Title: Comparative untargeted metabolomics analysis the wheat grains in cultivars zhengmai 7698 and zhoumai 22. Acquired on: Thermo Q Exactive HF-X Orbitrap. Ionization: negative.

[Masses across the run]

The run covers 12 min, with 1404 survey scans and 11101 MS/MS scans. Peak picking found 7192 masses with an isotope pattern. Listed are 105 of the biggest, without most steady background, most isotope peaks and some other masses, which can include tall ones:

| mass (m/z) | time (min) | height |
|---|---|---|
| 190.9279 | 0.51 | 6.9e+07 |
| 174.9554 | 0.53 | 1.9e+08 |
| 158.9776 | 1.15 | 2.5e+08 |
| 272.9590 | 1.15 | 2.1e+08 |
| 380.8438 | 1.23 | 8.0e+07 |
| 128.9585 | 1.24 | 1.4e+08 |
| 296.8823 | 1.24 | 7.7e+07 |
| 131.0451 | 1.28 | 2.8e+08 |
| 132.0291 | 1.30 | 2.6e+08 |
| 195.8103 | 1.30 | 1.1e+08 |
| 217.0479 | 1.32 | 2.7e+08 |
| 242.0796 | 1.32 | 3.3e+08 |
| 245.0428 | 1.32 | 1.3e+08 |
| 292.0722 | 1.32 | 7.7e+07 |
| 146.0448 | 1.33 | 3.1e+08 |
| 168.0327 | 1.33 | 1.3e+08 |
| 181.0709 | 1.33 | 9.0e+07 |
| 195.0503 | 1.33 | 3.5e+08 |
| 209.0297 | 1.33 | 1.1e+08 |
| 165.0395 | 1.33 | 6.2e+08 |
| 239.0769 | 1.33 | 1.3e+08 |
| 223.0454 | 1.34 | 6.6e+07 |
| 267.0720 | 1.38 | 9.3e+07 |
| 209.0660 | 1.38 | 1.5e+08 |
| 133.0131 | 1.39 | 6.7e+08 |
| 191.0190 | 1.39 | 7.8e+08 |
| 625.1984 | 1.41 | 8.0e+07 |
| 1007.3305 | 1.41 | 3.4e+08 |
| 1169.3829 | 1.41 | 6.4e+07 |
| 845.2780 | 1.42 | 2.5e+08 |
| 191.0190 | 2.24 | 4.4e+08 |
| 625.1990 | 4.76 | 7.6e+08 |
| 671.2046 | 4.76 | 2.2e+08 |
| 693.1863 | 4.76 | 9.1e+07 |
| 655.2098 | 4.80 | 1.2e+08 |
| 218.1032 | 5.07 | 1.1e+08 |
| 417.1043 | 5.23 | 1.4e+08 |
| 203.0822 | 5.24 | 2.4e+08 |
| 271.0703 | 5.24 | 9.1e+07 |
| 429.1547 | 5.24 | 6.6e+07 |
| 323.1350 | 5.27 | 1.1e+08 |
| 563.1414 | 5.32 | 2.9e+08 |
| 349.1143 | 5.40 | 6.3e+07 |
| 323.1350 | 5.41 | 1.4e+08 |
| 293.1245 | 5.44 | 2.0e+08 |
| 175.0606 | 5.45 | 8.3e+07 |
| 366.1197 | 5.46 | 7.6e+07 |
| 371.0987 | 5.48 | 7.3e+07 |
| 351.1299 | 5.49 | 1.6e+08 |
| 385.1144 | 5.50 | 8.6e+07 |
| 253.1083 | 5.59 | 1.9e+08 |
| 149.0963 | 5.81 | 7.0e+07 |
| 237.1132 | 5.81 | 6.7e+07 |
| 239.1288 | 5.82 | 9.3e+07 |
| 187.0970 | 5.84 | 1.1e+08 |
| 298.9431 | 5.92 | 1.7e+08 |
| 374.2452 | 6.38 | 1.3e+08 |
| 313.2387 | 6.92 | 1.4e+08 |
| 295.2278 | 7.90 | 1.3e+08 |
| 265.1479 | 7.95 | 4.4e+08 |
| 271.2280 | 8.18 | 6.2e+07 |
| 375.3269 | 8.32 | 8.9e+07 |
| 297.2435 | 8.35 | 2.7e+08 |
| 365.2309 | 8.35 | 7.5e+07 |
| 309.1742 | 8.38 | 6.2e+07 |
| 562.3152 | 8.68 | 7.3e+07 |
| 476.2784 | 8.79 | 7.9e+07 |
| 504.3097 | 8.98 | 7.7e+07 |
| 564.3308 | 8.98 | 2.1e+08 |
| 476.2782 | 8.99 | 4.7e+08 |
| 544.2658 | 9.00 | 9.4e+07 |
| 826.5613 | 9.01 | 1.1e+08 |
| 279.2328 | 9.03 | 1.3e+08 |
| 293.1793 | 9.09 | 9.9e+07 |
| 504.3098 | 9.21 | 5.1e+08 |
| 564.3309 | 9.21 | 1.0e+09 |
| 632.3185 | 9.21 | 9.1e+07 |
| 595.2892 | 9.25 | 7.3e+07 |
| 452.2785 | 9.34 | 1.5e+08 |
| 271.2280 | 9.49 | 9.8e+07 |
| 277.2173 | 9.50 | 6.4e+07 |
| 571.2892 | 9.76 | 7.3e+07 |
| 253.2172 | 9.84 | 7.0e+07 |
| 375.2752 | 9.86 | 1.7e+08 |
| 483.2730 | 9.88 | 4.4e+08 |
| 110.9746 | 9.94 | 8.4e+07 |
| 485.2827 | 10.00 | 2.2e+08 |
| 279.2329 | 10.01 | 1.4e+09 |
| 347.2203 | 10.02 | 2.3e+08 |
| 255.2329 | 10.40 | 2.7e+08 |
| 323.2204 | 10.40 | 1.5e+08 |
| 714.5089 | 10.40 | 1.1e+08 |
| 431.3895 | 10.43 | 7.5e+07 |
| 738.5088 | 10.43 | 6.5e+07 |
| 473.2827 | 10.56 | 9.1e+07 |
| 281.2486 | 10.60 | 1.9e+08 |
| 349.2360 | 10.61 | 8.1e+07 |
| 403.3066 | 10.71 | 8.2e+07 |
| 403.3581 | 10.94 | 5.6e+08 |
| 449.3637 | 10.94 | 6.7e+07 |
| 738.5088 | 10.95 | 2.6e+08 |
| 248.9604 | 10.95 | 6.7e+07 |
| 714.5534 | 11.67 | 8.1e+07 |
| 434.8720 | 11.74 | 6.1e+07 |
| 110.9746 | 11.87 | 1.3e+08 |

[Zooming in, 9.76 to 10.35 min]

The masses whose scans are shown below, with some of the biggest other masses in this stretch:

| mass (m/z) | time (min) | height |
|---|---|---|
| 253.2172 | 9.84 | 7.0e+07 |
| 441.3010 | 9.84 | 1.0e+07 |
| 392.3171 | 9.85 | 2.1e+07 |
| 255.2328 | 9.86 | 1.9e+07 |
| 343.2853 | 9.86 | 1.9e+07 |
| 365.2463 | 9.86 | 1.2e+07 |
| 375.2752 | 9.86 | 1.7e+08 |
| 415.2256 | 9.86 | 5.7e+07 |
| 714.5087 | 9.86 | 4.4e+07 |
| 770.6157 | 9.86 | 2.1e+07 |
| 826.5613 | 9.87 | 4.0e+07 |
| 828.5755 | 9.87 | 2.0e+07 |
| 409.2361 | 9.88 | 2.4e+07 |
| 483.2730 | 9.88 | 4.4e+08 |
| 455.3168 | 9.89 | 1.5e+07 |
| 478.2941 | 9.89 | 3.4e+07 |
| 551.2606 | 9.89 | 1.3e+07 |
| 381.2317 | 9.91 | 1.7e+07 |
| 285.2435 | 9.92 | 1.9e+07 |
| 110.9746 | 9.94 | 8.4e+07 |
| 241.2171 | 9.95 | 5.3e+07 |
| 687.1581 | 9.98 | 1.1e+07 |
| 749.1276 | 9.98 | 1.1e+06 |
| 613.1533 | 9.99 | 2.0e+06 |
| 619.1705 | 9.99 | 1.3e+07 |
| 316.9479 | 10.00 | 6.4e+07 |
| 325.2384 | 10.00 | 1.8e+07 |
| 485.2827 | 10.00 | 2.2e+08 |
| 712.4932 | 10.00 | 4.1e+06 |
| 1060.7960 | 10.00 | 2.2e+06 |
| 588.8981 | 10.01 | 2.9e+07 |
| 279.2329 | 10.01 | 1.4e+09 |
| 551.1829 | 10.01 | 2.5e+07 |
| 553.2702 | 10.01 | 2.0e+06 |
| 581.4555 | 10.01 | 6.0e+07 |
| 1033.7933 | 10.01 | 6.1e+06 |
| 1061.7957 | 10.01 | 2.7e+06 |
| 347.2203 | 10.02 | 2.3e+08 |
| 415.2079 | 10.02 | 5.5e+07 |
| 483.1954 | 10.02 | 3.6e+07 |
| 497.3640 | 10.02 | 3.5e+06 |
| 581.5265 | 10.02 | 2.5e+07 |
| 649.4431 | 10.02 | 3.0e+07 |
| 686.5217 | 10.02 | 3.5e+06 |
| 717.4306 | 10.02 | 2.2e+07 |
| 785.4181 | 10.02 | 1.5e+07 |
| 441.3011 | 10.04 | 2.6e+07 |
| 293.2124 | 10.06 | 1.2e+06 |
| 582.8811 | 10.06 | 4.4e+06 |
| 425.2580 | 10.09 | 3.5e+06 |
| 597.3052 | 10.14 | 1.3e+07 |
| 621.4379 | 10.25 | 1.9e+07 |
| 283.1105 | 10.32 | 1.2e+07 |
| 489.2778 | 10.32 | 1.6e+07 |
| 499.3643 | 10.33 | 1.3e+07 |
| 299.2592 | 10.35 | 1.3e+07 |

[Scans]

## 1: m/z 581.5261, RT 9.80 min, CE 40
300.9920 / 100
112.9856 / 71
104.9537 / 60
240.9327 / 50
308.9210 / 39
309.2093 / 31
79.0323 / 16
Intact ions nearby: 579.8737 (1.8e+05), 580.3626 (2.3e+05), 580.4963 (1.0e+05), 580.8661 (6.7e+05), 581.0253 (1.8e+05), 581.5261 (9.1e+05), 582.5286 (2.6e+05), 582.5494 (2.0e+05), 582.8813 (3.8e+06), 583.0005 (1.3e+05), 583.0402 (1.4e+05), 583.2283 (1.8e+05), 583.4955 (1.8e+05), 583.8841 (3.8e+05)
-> Reads as inorganic or metal-containing ion.

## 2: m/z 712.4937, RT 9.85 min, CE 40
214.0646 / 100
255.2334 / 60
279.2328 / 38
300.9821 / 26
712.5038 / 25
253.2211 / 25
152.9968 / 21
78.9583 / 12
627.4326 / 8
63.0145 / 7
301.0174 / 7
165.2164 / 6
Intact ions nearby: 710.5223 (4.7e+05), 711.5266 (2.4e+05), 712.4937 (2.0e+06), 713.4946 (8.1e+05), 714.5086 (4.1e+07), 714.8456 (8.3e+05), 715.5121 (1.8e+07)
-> Likely formula C39H72NO8P ([M-H]-, ion C39H71NO8P-).

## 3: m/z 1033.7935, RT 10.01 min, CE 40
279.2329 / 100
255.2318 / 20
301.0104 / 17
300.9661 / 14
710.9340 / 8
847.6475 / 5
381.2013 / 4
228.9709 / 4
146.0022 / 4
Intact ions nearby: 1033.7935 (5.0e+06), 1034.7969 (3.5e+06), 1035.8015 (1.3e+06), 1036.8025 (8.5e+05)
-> Ion formula probably C61H109O12-.

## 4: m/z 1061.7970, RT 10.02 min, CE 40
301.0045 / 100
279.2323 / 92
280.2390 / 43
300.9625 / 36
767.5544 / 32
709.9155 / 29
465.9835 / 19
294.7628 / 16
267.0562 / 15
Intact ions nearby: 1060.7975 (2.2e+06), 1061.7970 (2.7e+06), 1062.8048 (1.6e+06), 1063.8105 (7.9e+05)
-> Ion formula probably C62H111NO10P-. What was isolated is the M+1 isotope of that ion.

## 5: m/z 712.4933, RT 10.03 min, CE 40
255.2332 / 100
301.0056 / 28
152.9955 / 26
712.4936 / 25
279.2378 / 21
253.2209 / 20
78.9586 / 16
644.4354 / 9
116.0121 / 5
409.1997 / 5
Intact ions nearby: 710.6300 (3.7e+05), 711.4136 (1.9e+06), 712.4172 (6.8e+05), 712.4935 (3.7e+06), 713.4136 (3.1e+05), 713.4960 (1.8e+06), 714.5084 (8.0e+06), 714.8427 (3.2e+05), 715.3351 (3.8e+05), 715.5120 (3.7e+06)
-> Likely formula C39H72NO8P ([M-H]-, ion C39H71NO8P-).

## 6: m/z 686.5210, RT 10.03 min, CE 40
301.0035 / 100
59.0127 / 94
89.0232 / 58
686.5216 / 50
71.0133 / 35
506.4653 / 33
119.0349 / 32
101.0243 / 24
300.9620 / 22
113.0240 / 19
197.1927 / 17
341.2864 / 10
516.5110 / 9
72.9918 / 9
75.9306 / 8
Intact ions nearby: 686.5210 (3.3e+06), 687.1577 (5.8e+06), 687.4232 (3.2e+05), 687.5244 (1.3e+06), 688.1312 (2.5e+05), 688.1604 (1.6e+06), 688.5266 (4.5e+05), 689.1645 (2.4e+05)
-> No confident match or formula. The spectrum may be mixed.

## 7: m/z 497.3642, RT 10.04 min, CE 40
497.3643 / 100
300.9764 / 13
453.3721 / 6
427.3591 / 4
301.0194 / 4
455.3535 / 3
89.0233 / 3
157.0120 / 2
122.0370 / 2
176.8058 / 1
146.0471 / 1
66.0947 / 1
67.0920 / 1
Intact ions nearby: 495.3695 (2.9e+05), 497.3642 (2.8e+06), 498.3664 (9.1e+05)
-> Precursor loses CO2 to 453.3721.

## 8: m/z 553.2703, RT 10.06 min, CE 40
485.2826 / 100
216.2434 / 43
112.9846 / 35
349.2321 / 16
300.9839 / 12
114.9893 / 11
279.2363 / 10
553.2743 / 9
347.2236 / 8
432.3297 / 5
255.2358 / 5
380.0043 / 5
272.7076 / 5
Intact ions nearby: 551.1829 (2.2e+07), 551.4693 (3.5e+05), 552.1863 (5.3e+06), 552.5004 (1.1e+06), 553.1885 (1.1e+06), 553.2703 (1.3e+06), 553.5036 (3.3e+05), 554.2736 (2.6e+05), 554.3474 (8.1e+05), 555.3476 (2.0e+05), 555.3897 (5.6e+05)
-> Ion formula probably C30H43NaO6P-. Another ion of the same compound would help confirm this. The spectrum may be mixed.

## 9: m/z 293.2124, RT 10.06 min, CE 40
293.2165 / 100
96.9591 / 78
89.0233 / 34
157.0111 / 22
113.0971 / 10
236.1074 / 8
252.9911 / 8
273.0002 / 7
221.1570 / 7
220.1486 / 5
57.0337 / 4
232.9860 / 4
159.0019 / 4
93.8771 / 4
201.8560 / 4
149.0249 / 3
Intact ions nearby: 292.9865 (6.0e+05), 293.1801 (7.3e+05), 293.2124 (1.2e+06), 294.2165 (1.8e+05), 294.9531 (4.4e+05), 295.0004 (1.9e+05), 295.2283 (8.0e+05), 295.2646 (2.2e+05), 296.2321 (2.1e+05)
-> Unknown. The spectrum may be mixed.

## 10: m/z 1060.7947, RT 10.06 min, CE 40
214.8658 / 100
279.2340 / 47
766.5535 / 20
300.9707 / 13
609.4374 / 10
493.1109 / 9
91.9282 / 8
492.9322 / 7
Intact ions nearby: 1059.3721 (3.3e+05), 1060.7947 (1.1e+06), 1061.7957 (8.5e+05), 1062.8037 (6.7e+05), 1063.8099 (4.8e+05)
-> Ion formula probably C62H111NO10P-. Some main peaks are unassigned, so the spectrum may be mixed.

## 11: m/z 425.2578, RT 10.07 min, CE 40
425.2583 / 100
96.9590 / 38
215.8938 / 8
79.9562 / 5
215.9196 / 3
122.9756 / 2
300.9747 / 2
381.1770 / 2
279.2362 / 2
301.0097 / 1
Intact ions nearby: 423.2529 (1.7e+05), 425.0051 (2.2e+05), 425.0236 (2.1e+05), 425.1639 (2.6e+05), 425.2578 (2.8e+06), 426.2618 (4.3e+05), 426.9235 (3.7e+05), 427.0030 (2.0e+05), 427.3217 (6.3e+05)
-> Candidate ion formulas, none certain: C20H41O7S-, score 0.44.

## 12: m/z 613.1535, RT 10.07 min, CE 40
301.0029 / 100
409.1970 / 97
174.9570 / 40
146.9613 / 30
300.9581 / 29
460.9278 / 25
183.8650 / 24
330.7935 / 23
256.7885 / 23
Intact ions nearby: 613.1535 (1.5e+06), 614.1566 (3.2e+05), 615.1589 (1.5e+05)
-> Candidate ion formulas, none certain: C17H35N4O16P2-, score 0.37.

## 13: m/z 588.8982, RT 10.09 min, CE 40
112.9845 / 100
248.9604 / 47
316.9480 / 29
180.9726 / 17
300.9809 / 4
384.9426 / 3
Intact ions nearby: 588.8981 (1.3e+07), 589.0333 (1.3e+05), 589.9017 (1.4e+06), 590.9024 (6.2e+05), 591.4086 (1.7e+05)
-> Reads as inorganic or metal-containing ion.

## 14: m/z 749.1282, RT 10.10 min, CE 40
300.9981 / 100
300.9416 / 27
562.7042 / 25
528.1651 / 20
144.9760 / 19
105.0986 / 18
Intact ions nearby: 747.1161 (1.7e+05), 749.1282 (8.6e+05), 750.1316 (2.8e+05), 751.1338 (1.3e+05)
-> Candidate ion formulas, none certain: C36H30O16P-, score 0.31.

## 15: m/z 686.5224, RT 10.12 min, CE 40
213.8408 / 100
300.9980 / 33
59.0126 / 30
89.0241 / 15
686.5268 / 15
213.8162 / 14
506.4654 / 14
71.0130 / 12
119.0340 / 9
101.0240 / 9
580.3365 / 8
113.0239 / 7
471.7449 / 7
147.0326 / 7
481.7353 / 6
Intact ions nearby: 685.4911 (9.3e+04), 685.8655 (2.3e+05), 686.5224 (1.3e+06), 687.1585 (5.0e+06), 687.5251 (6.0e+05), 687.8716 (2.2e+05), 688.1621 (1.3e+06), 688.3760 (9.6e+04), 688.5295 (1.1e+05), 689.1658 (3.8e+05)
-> Ion formula probably C38H72NO9-. The spectrum may be mixed.

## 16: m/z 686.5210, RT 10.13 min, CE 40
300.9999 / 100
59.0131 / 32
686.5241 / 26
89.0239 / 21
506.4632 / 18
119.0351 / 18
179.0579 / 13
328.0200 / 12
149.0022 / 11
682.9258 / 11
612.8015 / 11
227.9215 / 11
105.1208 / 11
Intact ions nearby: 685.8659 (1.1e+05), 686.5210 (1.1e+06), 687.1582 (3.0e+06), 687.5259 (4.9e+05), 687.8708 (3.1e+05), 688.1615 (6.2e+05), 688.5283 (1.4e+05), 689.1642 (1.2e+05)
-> Ion formula probably C38H72NO9-. This scan alone may not settle the call. The spectrum may be mixed.

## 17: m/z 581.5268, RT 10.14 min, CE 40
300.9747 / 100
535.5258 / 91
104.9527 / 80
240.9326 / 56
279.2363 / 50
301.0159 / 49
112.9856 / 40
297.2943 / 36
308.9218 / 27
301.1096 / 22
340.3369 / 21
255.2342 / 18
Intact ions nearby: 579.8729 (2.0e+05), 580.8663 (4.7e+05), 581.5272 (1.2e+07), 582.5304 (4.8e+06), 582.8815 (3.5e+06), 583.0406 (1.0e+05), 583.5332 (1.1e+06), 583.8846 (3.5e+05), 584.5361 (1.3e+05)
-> Ion formula probably C35H69N2O4-. Another ion of the same compound would help confirm this. Some main peaks are unassigned, so the spectrum may be mixed.

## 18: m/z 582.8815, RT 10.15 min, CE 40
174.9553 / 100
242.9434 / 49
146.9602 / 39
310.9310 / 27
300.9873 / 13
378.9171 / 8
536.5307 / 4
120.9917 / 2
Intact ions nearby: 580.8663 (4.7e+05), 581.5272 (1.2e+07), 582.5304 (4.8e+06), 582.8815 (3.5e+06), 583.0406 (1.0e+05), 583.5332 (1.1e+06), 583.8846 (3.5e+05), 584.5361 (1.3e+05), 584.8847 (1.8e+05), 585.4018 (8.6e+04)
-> Reads as inorganic or metal-containing ion. The spectrum may be mixed.

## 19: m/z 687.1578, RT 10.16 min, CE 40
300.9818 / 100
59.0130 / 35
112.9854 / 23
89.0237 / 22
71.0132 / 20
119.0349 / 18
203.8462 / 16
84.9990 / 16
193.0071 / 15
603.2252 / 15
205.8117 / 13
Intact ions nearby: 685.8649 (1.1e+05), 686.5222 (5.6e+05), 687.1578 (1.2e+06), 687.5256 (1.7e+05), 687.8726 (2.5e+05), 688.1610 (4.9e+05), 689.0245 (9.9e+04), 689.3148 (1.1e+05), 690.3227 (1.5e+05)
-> No annotation.

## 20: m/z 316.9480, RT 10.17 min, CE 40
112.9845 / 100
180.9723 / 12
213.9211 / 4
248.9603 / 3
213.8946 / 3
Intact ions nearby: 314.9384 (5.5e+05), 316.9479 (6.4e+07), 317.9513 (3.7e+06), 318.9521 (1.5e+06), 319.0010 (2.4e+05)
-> Likely salt cluster ion: C5HO6F6Na2-.

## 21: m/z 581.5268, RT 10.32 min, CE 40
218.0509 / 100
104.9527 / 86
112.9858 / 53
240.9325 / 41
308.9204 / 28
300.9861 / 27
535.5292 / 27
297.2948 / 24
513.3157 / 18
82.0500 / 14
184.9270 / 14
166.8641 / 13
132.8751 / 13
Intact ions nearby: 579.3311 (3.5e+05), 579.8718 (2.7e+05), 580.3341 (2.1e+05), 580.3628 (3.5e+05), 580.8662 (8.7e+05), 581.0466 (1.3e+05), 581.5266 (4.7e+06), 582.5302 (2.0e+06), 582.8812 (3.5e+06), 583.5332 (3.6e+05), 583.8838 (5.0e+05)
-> Reads as inorganic or metal-containing ion. This scan alone may not settle the call.

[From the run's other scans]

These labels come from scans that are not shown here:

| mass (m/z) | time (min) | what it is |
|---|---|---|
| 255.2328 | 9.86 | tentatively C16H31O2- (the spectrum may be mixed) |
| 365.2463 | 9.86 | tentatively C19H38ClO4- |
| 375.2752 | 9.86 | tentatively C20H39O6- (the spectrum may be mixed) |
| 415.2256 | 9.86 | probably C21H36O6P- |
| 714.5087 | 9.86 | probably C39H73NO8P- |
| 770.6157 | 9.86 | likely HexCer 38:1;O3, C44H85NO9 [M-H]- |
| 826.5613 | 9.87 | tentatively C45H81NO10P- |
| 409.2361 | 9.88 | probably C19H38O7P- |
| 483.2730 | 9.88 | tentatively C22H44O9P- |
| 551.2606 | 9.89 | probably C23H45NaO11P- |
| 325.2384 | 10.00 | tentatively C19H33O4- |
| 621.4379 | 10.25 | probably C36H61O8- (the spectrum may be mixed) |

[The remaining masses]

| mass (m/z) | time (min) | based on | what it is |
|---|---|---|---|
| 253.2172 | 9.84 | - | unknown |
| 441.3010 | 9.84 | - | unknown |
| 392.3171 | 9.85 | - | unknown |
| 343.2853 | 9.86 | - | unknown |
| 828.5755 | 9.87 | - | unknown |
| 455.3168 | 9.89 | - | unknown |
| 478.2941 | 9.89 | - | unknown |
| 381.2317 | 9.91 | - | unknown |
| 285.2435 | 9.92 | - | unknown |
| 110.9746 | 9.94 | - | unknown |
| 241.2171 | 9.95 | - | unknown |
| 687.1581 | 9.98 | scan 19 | unknown |
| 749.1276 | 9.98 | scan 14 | unknown |
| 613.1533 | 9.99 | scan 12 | unknown |
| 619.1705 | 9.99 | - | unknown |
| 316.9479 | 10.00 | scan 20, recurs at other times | probably a salt cluster ion (perhaps background, or a peak's tail) |
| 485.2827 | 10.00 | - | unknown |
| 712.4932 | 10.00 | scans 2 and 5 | probably C39H72NO8P [M-H]- |
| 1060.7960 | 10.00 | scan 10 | tentatively C62H111NO10P- (the spectrum may be mixed) |
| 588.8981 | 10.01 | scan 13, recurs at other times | probably an inorganic or metal-containing ion (perhaps background, or a peak's tail) |
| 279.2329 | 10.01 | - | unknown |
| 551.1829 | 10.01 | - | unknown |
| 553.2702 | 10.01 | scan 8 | tentatively C30H43NaO6P- (the spectrum may be mixed) |
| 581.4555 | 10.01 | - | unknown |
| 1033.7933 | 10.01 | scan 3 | tentatively C61H109O12- |
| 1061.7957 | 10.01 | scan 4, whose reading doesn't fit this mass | unknown |
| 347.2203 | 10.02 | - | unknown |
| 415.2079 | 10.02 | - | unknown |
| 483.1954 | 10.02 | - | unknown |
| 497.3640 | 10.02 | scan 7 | unknown |
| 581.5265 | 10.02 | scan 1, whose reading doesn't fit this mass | unknown |
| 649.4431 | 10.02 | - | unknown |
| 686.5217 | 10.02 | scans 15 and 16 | tentatively C38H72NO9- (the spectrum may be mixed) |
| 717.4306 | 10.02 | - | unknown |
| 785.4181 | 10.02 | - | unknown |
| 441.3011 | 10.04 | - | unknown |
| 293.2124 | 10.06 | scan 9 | unknown |
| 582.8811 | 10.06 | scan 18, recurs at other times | probably an inorganic or metal-containing ion (perhaps background, or a peak's tail) |
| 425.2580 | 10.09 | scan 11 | unknown |
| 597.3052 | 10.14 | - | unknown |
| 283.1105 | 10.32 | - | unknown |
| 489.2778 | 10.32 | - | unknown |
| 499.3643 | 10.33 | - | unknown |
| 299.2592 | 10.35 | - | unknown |